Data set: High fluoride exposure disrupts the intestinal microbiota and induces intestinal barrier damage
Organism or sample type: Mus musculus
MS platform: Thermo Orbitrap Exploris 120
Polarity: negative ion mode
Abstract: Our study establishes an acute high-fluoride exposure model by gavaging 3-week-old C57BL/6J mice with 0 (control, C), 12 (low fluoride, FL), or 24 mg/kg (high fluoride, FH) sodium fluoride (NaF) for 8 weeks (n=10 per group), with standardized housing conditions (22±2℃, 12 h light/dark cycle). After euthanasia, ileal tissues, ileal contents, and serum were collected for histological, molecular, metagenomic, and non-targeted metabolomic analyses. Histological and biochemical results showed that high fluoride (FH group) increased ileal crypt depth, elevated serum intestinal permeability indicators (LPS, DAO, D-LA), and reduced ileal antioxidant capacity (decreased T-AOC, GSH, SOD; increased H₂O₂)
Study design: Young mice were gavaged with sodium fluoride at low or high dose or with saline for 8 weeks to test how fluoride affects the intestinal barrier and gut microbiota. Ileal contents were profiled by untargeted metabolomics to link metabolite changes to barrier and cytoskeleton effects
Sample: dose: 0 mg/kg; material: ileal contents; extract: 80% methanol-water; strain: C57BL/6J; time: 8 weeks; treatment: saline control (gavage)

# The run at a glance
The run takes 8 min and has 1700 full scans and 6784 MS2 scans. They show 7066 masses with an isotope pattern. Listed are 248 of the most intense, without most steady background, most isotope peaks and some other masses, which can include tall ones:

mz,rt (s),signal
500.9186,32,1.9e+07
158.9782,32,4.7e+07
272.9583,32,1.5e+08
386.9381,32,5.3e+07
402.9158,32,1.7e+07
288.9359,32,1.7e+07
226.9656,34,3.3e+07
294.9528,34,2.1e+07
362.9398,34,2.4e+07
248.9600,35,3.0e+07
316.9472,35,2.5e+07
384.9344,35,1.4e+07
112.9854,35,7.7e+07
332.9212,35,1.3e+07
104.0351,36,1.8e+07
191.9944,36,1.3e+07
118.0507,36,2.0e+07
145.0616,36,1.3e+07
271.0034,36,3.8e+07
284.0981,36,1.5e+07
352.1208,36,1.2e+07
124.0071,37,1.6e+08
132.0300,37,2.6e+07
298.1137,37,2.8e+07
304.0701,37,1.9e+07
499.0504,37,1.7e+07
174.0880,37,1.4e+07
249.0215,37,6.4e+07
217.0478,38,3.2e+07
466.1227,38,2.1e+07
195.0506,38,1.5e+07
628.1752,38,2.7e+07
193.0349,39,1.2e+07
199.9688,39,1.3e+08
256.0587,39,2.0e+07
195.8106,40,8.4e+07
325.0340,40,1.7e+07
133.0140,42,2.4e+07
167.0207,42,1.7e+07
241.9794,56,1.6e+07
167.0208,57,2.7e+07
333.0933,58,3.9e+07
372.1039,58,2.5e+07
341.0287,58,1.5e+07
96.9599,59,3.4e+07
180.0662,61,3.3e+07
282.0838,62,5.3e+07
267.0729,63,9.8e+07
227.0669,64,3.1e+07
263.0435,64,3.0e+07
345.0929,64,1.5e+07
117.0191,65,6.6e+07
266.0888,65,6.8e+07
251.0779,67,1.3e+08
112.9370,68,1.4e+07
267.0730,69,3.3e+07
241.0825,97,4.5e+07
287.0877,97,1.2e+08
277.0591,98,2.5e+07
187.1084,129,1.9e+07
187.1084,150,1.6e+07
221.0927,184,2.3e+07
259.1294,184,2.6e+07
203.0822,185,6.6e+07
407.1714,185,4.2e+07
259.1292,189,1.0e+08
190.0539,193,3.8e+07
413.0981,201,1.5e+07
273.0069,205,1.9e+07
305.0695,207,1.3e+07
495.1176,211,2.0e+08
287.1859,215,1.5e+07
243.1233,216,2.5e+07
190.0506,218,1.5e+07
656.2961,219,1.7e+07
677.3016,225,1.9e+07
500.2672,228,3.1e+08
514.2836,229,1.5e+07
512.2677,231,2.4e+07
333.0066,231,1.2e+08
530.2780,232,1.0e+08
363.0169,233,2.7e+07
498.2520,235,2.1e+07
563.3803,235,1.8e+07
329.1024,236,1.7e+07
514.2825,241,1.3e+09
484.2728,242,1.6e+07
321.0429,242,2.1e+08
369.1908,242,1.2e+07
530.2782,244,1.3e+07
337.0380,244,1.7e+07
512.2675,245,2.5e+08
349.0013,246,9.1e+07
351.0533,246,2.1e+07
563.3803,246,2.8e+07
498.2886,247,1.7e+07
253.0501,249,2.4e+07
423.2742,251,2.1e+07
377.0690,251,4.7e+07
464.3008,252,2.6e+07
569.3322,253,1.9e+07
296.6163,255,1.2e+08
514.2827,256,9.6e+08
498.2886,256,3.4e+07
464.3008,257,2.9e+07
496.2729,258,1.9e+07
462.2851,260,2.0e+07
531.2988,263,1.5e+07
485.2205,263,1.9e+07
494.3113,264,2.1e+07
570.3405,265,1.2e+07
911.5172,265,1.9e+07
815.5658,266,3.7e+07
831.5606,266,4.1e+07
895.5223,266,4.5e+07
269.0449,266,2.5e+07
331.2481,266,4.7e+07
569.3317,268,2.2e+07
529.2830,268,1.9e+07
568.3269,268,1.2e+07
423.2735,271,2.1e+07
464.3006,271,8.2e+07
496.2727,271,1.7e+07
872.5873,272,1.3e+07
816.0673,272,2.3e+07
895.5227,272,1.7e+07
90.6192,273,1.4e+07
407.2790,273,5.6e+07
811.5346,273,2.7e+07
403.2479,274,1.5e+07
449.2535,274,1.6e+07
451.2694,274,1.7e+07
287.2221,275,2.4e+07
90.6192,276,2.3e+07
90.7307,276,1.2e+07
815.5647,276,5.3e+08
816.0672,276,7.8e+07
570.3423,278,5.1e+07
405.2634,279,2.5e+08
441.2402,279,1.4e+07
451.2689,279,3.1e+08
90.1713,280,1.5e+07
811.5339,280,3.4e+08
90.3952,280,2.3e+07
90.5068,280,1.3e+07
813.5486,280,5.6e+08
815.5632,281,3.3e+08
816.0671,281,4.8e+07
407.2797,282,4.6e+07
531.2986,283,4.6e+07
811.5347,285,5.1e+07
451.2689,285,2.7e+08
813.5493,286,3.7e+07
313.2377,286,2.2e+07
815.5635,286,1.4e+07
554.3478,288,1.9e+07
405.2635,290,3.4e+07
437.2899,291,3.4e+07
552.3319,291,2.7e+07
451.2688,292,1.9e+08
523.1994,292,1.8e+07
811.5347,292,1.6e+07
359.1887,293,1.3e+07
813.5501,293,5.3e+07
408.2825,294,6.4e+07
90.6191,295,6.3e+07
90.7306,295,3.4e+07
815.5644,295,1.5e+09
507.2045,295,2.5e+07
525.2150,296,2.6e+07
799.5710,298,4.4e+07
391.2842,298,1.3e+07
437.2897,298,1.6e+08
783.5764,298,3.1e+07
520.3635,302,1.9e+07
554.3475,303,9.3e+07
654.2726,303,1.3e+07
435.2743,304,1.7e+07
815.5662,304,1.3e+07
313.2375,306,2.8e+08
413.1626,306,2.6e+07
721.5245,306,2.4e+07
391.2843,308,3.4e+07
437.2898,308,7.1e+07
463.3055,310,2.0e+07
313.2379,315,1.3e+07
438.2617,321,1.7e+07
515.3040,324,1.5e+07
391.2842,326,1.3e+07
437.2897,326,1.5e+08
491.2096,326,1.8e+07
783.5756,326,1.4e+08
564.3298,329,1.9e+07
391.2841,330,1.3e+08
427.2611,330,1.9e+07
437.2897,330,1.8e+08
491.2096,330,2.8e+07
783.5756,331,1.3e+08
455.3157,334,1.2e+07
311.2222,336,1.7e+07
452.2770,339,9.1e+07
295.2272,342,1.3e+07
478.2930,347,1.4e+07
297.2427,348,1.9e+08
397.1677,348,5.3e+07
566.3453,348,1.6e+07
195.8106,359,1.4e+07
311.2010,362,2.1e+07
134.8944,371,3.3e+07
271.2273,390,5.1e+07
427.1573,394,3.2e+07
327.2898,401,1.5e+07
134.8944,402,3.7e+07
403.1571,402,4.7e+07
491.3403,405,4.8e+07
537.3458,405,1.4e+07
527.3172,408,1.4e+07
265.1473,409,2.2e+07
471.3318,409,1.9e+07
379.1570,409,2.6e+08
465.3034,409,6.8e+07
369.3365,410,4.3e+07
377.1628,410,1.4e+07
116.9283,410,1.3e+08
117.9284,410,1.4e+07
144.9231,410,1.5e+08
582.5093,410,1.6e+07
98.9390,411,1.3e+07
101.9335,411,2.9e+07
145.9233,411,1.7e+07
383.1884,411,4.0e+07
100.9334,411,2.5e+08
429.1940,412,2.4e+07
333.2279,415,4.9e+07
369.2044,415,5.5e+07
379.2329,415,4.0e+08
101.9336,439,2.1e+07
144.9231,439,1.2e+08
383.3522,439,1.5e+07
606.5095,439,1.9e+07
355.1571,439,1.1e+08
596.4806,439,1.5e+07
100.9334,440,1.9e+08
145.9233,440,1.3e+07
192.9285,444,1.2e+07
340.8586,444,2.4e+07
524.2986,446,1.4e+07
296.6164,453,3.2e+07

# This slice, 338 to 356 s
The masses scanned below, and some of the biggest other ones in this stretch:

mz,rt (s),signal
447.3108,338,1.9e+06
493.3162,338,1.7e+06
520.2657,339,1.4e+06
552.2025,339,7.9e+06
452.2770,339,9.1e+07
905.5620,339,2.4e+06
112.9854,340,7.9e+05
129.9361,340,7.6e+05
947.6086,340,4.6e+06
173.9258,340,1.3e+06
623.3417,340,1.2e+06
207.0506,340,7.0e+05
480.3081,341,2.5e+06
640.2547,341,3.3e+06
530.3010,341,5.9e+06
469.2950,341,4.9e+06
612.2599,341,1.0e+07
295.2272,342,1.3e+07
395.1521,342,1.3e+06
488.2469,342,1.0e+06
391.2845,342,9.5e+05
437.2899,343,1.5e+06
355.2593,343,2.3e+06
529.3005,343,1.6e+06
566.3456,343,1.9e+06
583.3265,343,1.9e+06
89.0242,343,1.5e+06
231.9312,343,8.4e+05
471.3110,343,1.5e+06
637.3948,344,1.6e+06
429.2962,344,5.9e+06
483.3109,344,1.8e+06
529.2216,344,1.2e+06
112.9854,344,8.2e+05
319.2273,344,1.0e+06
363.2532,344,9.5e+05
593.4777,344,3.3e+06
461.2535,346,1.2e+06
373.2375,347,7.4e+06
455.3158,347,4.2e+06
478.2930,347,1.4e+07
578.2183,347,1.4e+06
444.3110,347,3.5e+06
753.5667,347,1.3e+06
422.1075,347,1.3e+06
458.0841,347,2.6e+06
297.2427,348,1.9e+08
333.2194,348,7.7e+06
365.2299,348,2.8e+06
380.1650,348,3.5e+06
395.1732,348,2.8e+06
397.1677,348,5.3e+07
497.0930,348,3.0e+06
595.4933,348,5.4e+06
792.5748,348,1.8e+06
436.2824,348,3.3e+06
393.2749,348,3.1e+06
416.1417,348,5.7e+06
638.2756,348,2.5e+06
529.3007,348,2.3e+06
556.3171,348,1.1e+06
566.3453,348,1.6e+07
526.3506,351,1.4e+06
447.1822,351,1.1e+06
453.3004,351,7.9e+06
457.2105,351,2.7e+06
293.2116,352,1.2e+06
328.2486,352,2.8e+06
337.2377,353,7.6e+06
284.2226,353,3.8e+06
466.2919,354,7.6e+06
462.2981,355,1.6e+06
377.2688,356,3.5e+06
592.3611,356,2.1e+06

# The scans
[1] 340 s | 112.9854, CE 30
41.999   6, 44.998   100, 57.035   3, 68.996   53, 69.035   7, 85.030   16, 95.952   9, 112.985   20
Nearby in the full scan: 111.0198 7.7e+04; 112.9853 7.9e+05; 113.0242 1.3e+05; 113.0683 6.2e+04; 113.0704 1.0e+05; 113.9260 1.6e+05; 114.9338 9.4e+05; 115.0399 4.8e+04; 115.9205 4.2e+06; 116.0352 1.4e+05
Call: Composition C2F3O2-; not identified further. Much of the strong signal is not assigned to this ion.

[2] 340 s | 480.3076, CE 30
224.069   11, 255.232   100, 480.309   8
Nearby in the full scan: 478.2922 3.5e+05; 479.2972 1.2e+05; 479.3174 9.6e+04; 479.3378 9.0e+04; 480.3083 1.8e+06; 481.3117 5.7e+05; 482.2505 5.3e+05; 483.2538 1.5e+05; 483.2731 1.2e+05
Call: Ion C23H47NO7P-, likely [M-H]- of C23H48NO7P; structure open.
Peaks:
224.069 = C7H15NO5P-
255.232 = C16H31O2-
480.309 = C23H47NO7P- precursor

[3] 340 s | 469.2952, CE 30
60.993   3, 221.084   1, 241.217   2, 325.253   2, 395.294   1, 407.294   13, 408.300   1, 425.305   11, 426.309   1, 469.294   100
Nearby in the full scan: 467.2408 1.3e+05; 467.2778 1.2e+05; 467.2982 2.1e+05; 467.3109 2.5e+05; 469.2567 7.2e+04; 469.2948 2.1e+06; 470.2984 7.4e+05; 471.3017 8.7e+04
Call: Composition C29H41O5-; not identified further.
Peaks:
60.993 = CHO3-
241.217 = C15H29O2-
325.253 = C23H33O- loss of C6H8O4
395.294 = C27H39O2- loss of C2H2O3
407.294 = C28H39O2- loss of CH2O3
425.305 = C28H41O3- loss of CO2
469.294 = C29H41O5- precursor

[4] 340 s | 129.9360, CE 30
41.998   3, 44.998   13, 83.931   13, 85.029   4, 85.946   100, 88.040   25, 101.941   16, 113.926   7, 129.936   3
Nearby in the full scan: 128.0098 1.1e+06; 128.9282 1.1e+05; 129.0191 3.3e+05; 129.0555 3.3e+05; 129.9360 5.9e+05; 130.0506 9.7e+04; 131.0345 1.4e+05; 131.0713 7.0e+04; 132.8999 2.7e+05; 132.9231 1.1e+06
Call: Reads as inorganic or metal-containing ion.

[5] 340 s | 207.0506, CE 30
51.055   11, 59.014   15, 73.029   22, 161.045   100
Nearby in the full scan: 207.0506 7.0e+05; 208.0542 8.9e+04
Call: Composition C7H11O7-; not identified further.
Peaks:
59.014 = C2H3O2- loss of C5H8O5
73.029 = C3H5O2- loss of C4H6O5
161.045 = C6H9O5- loss of CH2O2

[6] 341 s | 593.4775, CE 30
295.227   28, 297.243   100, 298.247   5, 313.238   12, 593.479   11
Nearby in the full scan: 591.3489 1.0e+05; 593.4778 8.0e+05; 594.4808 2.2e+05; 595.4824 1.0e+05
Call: Composition C36H65O6-; not identified further.
Peaks:
295.227 = C18H31O3-
297.243 = C18H33O3-
313.238 = C18H33O4-
593.479 = C36H65O6- precursor

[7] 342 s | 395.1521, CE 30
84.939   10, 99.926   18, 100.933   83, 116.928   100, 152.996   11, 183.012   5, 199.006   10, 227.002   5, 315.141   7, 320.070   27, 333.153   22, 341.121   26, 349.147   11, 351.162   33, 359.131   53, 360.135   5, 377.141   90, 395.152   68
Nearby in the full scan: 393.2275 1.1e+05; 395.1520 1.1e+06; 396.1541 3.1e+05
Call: Neutral losses: H2O to 377.141, 2 H2O to 359.131, CO2 to 351.162, 3 H2O to 341.121. Formula: undetermined. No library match.

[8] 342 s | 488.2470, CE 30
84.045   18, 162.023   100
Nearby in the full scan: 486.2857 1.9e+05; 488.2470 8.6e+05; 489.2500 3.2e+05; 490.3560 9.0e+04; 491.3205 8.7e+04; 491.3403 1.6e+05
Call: Ion C27H38NO5S-, likely [M-H]- of C27H39NO5S; structure open.
Peaks:
84.045 = C4H6NO-
162.023 = C5H8NO3S-
Structure candidates for C27H39NO5S [M-H]-, most likely first:
0.15 CCC=CCC=CCC=CCC=CCC=CCC=CC(CC(=O)O)SCC(NC(C)=O)C(=O)O (in silico)
0.03 CCC=CCC=CCC=CCC=CCC=CC=CC(CCC(=O)O)SCC(NC(C)=O)C(=O)O (in silico)
0.82 other

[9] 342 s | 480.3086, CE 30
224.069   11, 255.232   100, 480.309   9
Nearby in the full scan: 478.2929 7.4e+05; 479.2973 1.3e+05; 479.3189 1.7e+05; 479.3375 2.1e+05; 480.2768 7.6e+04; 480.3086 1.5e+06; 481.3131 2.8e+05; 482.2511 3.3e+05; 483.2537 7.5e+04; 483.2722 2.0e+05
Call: Ion C23H47NO7P-, likely [M-H]- of C23H48NO7P; structure open. Likely class: Glycerophospholipids.
Peaks:
224.069 = C7H15NO5P-
255.232 = C16H31O2-
480.309 = C23H47NO7P- precursor

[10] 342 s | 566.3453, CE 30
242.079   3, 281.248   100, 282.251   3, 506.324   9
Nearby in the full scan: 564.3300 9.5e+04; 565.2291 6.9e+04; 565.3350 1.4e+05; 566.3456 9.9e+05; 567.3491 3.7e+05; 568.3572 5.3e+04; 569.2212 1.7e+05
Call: [M+HCOO]- of LPC 18:1, C26H52NO7P (rule-based lipid annotation).
Peaks:
281.248 = C18H33O2-
506.324 = C25H49NO7P- loss of C2H4O2

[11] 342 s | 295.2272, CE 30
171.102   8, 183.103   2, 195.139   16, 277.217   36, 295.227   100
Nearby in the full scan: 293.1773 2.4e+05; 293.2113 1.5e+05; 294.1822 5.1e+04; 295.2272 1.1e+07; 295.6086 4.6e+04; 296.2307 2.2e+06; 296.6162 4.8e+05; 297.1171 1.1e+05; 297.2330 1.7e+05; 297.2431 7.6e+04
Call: Composition C18H31O3-; not identified further. Likely class: Fatty Acyls.
Peaks:
171.102 = C9H15O3- loss of C9H16
183.103 = C10H15O3- loss of C8H16
195.139 = C12H19O2- loss of C6H12O
277.217 = C18H29O2- loss of H2O
295.227 = C18H31O3- precursor

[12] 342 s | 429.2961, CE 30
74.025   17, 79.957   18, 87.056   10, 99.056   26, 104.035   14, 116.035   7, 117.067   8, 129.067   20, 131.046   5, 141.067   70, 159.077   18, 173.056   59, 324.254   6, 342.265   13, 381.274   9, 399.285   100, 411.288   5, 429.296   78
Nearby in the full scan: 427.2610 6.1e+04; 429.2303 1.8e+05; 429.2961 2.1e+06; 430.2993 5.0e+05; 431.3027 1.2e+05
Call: Ion C22H41N2O6-, likely [M-H]- of C22H42N2O6; structure open.
Peaks:
74.025 = C2H4NO2-
87.056 = C3H7N2O-
99.056 = C4H7N2O-
104.035 = C3H6NO3-
116.035 = C4H6NO3-
117.067 = C4H9N2O2-
129.067 = C5H9N2O2-
131.046 = C4H7N2O3-
141.067 = C6H9N2O2-
159.077 = C6H11N2O3-
173.056 = C6H9N2O4-
324.254 = C19H34NO3- loss of C3H7NO3
342.265 = C19H36NO4- loss of C3H5NO2
381.274 = C21H37N2O4- loss of CH4O2
399.285 = C21H39N2O5- loss of CH2O
429.296 = C22H41N2O6- precursor
Structure candidates for C22H42N2O6 [M-H]-, most likely first:
0.24 N-3-hydroxy-13-methyl-hexadecanoyl glycyl-serine, CC(C)CCCCCCCCCCCC(O)CC(=O)NCC(=O)NC(CO)C(=O)O
0.08 CCCCCCCCCCCCCCC(O)CC(=O)NCC(=O)NC(CO)C(=O)O (in silico)
0.68 other

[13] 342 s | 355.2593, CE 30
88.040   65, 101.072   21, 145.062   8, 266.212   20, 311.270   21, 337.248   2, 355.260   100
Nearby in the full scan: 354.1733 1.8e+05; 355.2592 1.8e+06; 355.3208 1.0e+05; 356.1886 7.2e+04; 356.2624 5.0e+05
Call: Composition C19H35N2O4-; not identified further.
Peaks:
88.040 = C3H6NO2-
101.072 = C4H9N2O-
145.062 = C5H9N2O3-
266.212 = C16H28NO2- loss of C3H7NO2
311.270 = C18H35N2O2- loss of CO2
355.260 = C19H35N2O4- precursor

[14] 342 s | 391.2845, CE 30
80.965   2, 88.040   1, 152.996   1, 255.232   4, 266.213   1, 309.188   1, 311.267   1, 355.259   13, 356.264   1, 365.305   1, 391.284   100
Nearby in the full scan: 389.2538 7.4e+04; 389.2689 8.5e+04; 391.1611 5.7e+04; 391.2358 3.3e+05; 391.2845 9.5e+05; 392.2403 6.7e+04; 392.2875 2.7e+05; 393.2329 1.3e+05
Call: Composition C24H39O4-; not identified further. A better scan would help confirm this.

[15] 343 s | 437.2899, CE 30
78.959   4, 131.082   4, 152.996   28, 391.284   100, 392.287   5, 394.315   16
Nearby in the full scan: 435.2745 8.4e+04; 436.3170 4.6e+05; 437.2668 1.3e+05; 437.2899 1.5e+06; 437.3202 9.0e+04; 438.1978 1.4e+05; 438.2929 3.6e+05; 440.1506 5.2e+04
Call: Composition C25H41O6-; not identified further. This ion alone may not settle the call.
Peaks:
391.284 = C24H39O4- loss of CH2O2

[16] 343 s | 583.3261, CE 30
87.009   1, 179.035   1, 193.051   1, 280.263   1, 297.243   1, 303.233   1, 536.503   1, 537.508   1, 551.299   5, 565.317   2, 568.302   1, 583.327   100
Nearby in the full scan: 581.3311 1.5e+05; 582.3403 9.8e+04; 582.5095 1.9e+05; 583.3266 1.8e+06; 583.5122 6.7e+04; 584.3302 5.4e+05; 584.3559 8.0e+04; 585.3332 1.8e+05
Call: Best ion formula, uncertain: C34H47O8-.
Peaks:
87.009 = C3H3O3-
179.035 = C9H7O4-
193.051 = C10H9O4-
297.243 = C18H33O3-
303.233 = C20H31O2-
551.299 = C33H43O7- loss of CH4O
565.317 = C34H45O7- loss of H2O
568.302 = C33H44O8-•
583.327 = C34H47O8- precursor
Structure candidates for C34H48O8 [M-H]-, most likely first:
0.11 COC1C(C)=CC2C(=O)OC3CC(CC=C(C)CC(C)C=CC=C4C(=O)OC1C42O)OC1(CCC(C)C(C(C)C)O1)C3
0.89 other

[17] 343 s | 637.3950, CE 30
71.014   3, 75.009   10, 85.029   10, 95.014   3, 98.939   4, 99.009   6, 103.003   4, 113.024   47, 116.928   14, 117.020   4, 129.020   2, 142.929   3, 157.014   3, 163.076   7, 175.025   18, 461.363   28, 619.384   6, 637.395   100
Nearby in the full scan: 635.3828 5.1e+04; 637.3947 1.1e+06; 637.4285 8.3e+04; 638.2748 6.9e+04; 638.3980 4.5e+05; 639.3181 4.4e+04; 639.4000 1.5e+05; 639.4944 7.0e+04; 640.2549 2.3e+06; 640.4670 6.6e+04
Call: Composition C35H57O10-; not identified further.
Peaks:
71.014 = C3H3O2-
75.009 = C2H3O3-
85.029 = C4H5O2-
95.014 = C5H3O2-
99.009 = C4H3O3-
103.003 = C3H3O4-
113.024 = C5H5O3-
117.020 = C4H5O4-
129.020 = C5H5O4-
157.014 = C6H5O5-
163.076 = C10H11O2-
175.025 = C6H7O6-
461.363 = C29H49O4- loss of C6H8O6
619.384 = C35H55O9- loss of H2O
637.395 = C35H57O10- precursor

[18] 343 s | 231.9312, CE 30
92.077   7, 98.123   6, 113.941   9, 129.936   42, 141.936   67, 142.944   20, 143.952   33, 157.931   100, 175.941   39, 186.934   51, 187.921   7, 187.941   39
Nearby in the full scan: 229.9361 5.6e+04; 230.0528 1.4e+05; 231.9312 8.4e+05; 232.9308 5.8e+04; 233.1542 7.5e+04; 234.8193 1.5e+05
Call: Reads as inorganic or metal-containing ion.

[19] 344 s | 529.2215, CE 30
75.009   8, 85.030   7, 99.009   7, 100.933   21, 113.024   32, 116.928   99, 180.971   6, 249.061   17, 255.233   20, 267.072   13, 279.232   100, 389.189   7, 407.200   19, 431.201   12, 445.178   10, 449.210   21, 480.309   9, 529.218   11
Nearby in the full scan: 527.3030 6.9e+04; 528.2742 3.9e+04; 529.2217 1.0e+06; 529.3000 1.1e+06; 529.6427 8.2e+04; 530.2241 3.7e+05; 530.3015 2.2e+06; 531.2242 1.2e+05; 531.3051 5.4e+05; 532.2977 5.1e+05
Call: Formula: undetermined. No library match. The spectrum may be mixed.

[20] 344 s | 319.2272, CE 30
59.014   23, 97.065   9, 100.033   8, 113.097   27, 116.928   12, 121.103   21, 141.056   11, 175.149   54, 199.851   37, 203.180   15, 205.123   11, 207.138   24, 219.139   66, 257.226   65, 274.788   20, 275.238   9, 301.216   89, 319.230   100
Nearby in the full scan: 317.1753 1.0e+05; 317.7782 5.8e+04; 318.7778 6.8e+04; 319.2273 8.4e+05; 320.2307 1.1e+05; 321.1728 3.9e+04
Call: Level 3: C20H32O3 | [M-H]- | FA 20:4;O or isomer.
Peaks:
59.014 = C2H3O2-
113.097 = C7H13O-
121.103 = C9H13- loss of C11H18O3
175.149 = C13H19- loss of C7H12O3
203.180 = C15H23- loss of C5H8O3
207.138 = C13H19O2- loss of C7H12O
219.139 = C14H19O2- loss of C6H12O
257.226 = C19H29- loss of CH2O3
275.238 = C19H31O- loss of CO2
301.216 = C20H29O2- loss of H2O
319.230 = C20H31O3- precursor

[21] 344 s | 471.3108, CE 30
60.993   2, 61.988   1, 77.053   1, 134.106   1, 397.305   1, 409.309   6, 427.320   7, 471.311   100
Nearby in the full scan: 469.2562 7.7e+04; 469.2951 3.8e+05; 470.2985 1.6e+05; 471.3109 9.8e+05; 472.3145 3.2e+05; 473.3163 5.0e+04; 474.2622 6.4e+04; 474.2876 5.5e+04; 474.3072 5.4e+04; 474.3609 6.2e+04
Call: Composition C29H43O5-; not identified further.
Peaks:
60.993 = CHO3-
409.309 = C28H41O2- loss of CH2O3
427.320 = C28H43O3- loss of CO2
471.311 = C29H43O5- precursor

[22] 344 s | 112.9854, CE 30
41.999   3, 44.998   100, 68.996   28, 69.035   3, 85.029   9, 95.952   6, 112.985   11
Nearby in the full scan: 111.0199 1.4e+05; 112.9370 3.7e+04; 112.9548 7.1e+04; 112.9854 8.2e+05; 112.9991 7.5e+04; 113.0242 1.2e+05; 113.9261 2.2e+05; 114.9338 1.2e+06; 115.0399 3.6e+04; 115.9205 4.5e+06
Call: Composition C2F3O2-; not identified further. Much of the strong signal is not assigned to this ion.

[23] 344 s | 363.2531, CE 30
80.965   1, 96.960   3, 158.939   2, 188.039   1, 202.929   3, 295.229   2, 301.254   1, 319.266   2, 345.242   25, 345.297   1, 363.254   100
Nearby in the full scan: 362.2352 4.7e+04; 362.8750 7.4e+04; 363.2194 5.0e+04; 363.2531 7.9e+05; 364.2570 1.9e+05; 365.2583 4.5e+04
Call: Ion C22H35O4-, likely [M-H]- of C22H36O4; structure open. Likely class: Fatty Acyls.
Peaks:
345.242 = C22H33O3- loss of H2O
363.254 = C22H35O4- precursor
Structure candidates for C22H36O4 [M-H]-, most likely first:
0.12 O=C(O)CCCCCCCCCCCCCCCc1c(O)cccc1O (in silico)
0.05 18-(5-oxo-2H-furan-3-yl)octadec-9-enoic acid, O=C(O)CCCCCCCC=CCCCCCCCCC1=CC(=O)OC1
0.83 other

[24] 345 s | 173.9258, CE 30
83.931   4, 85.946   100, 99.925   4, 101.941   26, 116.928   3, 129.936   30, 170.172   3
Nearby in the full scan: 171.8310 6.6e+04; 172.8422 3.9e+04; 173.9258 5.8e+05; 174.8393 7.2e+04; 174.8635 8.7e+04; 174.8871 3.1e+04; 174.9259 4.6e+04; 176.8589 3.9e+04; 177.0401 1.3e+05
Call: Reads as inorganic or metal-containing ion.

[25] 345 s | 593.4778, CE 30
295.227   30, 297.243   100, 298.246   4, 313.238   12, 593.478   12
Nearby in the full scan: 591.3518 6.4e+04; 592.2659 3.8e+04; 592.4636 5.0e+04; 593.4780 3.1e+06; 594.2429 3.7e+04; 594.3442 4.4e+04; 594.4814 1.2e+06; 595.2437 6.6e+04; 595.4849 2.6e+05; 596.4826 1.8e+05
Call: Composition C36H65O6-; not identified further.
Peaks:
295.227 = C18H31O3-
297.243 = C18H33O3-
313.238 = C18H33O4-
593.478 = C36H65O6- precursor

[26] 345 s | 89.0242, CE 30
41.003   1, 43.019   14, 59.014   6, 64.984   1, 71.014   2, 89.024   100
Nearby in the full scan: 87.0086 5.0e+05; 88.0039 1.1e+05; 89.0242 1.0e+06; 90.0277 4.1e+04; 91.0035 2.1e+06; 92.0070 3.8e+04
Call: Composition C3H5O3-; not identified further. Possibly formed in the source.
Peaks:
41.003 = C2HO- loss of CH4O2
43.019 = C2H3O- loss of CH2O2
59.014 = C2H3O2- loss of CH2O
71.014 = C3H3O2- loss of H2O
89.024 = C3H5O3- precursor

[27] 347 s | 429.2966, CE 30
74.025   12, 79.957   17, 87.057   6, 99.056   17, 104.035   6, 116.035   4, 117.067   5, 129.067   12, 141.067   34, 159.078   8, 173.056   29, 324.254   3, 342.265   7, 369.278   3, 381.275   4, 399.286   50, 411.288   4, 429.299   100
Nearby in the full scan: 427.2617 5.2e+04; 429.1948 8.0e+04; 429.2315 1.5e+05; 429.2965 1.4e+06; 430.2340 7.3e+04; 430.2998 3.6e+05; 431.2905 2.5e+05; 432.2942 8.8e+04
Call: Ion C22H41N2O6-, likely [M-H]- of C22H42N2O6; structure open. Likely class: Carboxylic acids and derivatives.
Peaks:
74.025 = C2H4NO2-
87.057 = C3H7N2O-
99.056 = C4H7N2O-
104.035 = C3H6NO3-
116.035 = C4H6NO3-
117.067 = C4H9N2O2-
129.067 = C5H9N2O2-
141.067 = C6H9N2O2-
159.078 = C6H11N2O3-
173.056 = C6H9N2O4-
324.254 = C19H34NO3- loss of C3H7NO3
342.265 = C19H36NO4- loss of C3H5NO2
381.275 = C21H37N2O4- loss of CH4O2
399.286 = C21H39N2O5- loss of CH2O
429.299 = C22H41N2O6- precursor
Structure candidates for C22H42N2O6 [M-H]-, most likely first:
0.24 N-3-hydroxy-13-methyl-hexadecanoyl glycyl-serine, CC(C)CCCCCCCCCCCC(O)CC(=O)NCC(=O)NC(CO)C(=O)O
0.08 CCCCCCCCCCCCCCC(O)CC(=O)NCC(=O)NC(CO)C(=O)O (in silico)
0.68 other

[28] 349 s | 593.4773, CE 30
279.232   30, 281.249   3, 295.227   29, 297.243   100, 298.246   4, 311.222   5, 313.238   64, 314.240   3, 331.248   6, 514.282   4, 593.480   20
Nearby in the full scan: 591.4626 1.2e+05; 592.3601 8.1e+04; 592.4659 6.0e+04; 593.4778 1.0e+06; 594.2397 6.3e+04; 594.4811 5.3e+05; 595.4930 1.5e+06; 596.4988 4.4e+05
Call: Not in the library, but it fragments like *OC(C=CCCCCCCCC)CCCCCCC(=O)O with * = one 18:1 acyl chain offset by +31.9898 = +O2. 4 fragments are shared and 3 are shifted. Formula C36H66O6, [M-H]-. Most simply two more oxygens, position undetermined. Treat the relationship as a lead only.
Peaks:
279.232 = C18H31O2-
281.249 = C18H33O2-
297.243 = C18H33O3-
311.222 = C18H31O4-
313.238 = C18H33O4-
331.248 = C18H35O5-
593.480 = C36H65O6- precursor

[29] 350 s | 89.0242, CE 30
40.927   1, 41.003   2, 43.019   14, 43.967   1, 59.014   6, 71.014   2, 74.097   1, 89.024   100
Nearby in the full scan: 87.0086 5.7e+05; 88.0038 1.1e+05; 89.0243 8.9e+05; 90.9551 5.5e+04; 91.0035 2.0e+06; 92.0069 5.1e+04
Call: Composition C3H5O3-; not identified further. Possibly formed in the source.
Peaks:
41.003 = C2HO- loss of CH4O2
43.019 = C2H3O- loss of CH2O2
59.014 = C2H3O2- loss of CH2O
71.014 = C3H3O2- loss of H2O
89.024 = C3H5O3- precursor

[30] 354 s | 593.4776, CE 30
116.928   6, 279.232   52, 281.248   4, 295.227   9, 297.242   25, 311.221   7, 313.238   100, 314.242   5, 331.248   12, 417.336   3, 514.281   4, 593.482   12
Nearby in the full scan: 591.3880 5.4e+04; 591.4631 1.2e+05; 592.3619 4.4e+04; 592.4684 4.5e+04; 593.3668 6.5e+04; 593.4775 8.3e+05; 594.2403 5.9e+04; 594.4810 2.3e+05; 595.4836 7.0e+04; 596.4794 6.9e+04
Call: Composition C36H65O6-; not identified further.
Peaks:
279.232 = C18H31O2-
295.227 = C18H31O3-
297.242 = C18H33O3-
313.238 = C18H33O4-
331.248 = C18H35O5-
593.482 = C36H65O6- precursor

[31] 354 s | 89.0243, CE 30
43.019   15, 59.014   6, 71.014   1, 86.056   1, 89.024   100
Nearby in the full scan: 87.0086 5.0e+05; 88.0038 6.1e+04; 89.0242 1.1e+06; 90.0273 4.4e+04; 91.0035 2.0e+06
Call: Composition C3H5O3-; not identified further.
Peaks:
43.019 = C2H3O- loss of CH2O2
59.014 = C2H3O2- loss of CH2O
71.014 = C3H3O2- loss of H2O
89.024 = C3H5O3- precursor

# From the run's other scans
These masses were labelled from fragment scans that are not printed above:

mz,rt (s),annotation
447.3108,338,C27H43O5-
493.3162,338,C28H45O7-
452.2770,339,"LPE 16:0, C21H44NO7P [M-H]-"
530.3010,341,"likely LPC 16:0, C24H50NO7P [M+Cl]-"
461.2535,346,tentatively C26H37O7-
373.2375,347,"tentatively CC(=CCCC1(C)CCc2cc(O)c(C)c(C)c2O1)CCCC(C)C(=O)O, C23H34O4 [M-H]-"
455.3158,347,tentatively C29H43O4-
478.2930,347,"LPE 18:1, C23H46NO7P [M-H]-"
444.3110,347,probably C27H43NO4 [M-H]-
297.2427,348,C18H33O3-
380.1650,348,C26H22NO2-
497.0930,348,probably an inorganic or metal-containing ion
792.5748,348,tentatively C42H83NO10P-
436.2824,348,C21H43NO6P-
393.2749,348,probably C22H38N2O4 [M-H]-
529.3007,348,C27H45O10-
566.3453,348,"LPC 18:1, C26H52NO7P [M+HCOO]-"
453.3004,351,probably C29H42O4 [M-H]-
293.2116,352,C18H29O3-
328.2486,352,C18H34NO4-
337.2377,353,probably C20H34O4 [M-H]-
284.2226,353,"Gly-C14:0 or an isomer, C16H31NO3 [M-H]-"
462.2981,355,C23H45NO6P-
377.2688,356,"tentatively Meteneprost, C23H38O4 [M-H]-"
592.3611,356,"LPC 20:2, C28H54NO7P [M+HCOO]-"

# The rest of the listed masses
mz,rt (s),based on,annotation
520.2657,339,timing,probably [M-H+HCOONa]- of the molecule that gives 452.2770 (LPE 16:0)
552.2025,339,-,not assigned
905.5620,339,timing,probably [2M-H]- of the molecule that gives 452.2770 (LPE 16:0)
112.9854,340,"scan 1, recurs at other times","probably C2F3O2- (the spectrum may be mixed) (perhaps background, or a peak's tail)"
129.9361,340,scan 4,probably an inorganic or metal-containing ion
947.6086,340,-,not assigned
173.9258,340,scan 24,probably an inorganic or metal-containing ion
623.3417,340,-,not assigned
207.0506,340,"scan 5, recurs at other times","C7H11O7- (perhaps background, or a peak's tail)"
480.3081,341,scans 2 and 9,probably C23H48NO7P [M-H]-
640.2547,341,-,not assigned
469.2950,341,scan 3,C29H41O5-
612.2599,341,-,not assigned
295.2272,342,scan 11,C18H31O3-
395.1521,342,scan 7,not assigned
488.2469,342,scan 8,probably C27H39NO5S [M-H]-
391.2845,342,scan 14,probably C24H39O4-
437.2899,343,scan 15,probably C25H41O6-
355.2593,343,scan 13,C19H35N2O4-
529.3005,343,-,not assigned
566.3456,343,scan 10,"LPC 18:1, C26H52NO7P [M+HCOO]-"
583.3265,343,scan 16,tentatively C34H47O8-
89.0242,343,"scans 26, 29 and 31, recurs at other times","C3H5O3- (perhaps background, or a peak's tail)"
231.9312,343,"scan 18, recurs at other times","probably an inorganic or metal-containing ion (perhaps background, or a peak's tail)"
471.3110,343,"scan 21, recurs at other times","C29H43O5- (perhaps background, or a peak's tail)"
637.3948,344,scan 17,C35H57O10-
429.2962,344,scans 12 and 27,probably C22H42N2O6 [M-H]-
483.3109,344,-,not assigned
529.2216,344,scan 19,not assigned
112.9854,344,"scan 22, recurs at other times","probably C2F3O2- (the spectrum may be mixed) (perhaps background, or a peak's tail)"
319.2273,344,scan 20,"tentatively FA 20:4;O or an isomer, C20H32O3 [M-H]-"
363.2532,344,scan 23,probably C22H36O4 [M-H]-
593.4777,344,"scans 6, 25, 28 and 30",probably C36H66O6 [M-H]-
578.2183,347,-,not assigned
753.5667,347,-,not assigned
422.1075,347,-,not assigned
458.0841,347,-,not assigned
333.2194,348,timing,probably [M+Cl]- of the molecule that gives 297.2427 (C18H34O3)
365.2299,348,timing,probably [M-H+HCOONa]- of the molecule that gives 297.2427 (C18H34O3)
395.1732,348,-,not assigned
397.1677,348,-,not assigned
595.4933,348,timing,probably [2M-H]- of the molecule that gives 297.2427 (C18H34O3)
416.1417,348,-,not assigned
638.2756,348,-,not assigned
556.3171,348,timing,probably [M+Cl]- of the molecule that gives 566.3453 (LPC 18:1)
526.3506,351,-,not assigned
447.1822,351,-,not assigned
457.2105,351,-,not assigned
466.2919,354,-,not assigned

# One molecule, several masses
- At 339 s, 3 masses probably come from one molecule, LPE 16:0 (C21H44NO7P): 452.2770 [M-H]-, 520.2657 [M-H+HCOONa]- and 905.5620 [2M-H]-.
- At 348 s, 4 masses probably come from one molecule, C18H34O3: 297.2427 [M-H]-, 333.2194 [M+Cl]-, 365.2299 [M-H+HCOONa]- and 595.4933 [2M-H]-.
- At 348 s, 2 masses probably come from one molecule, LPC 18:1 (C26H52NO7P): 566.3453 [M+HCOO]- and 556.3171 [M+Cl]-.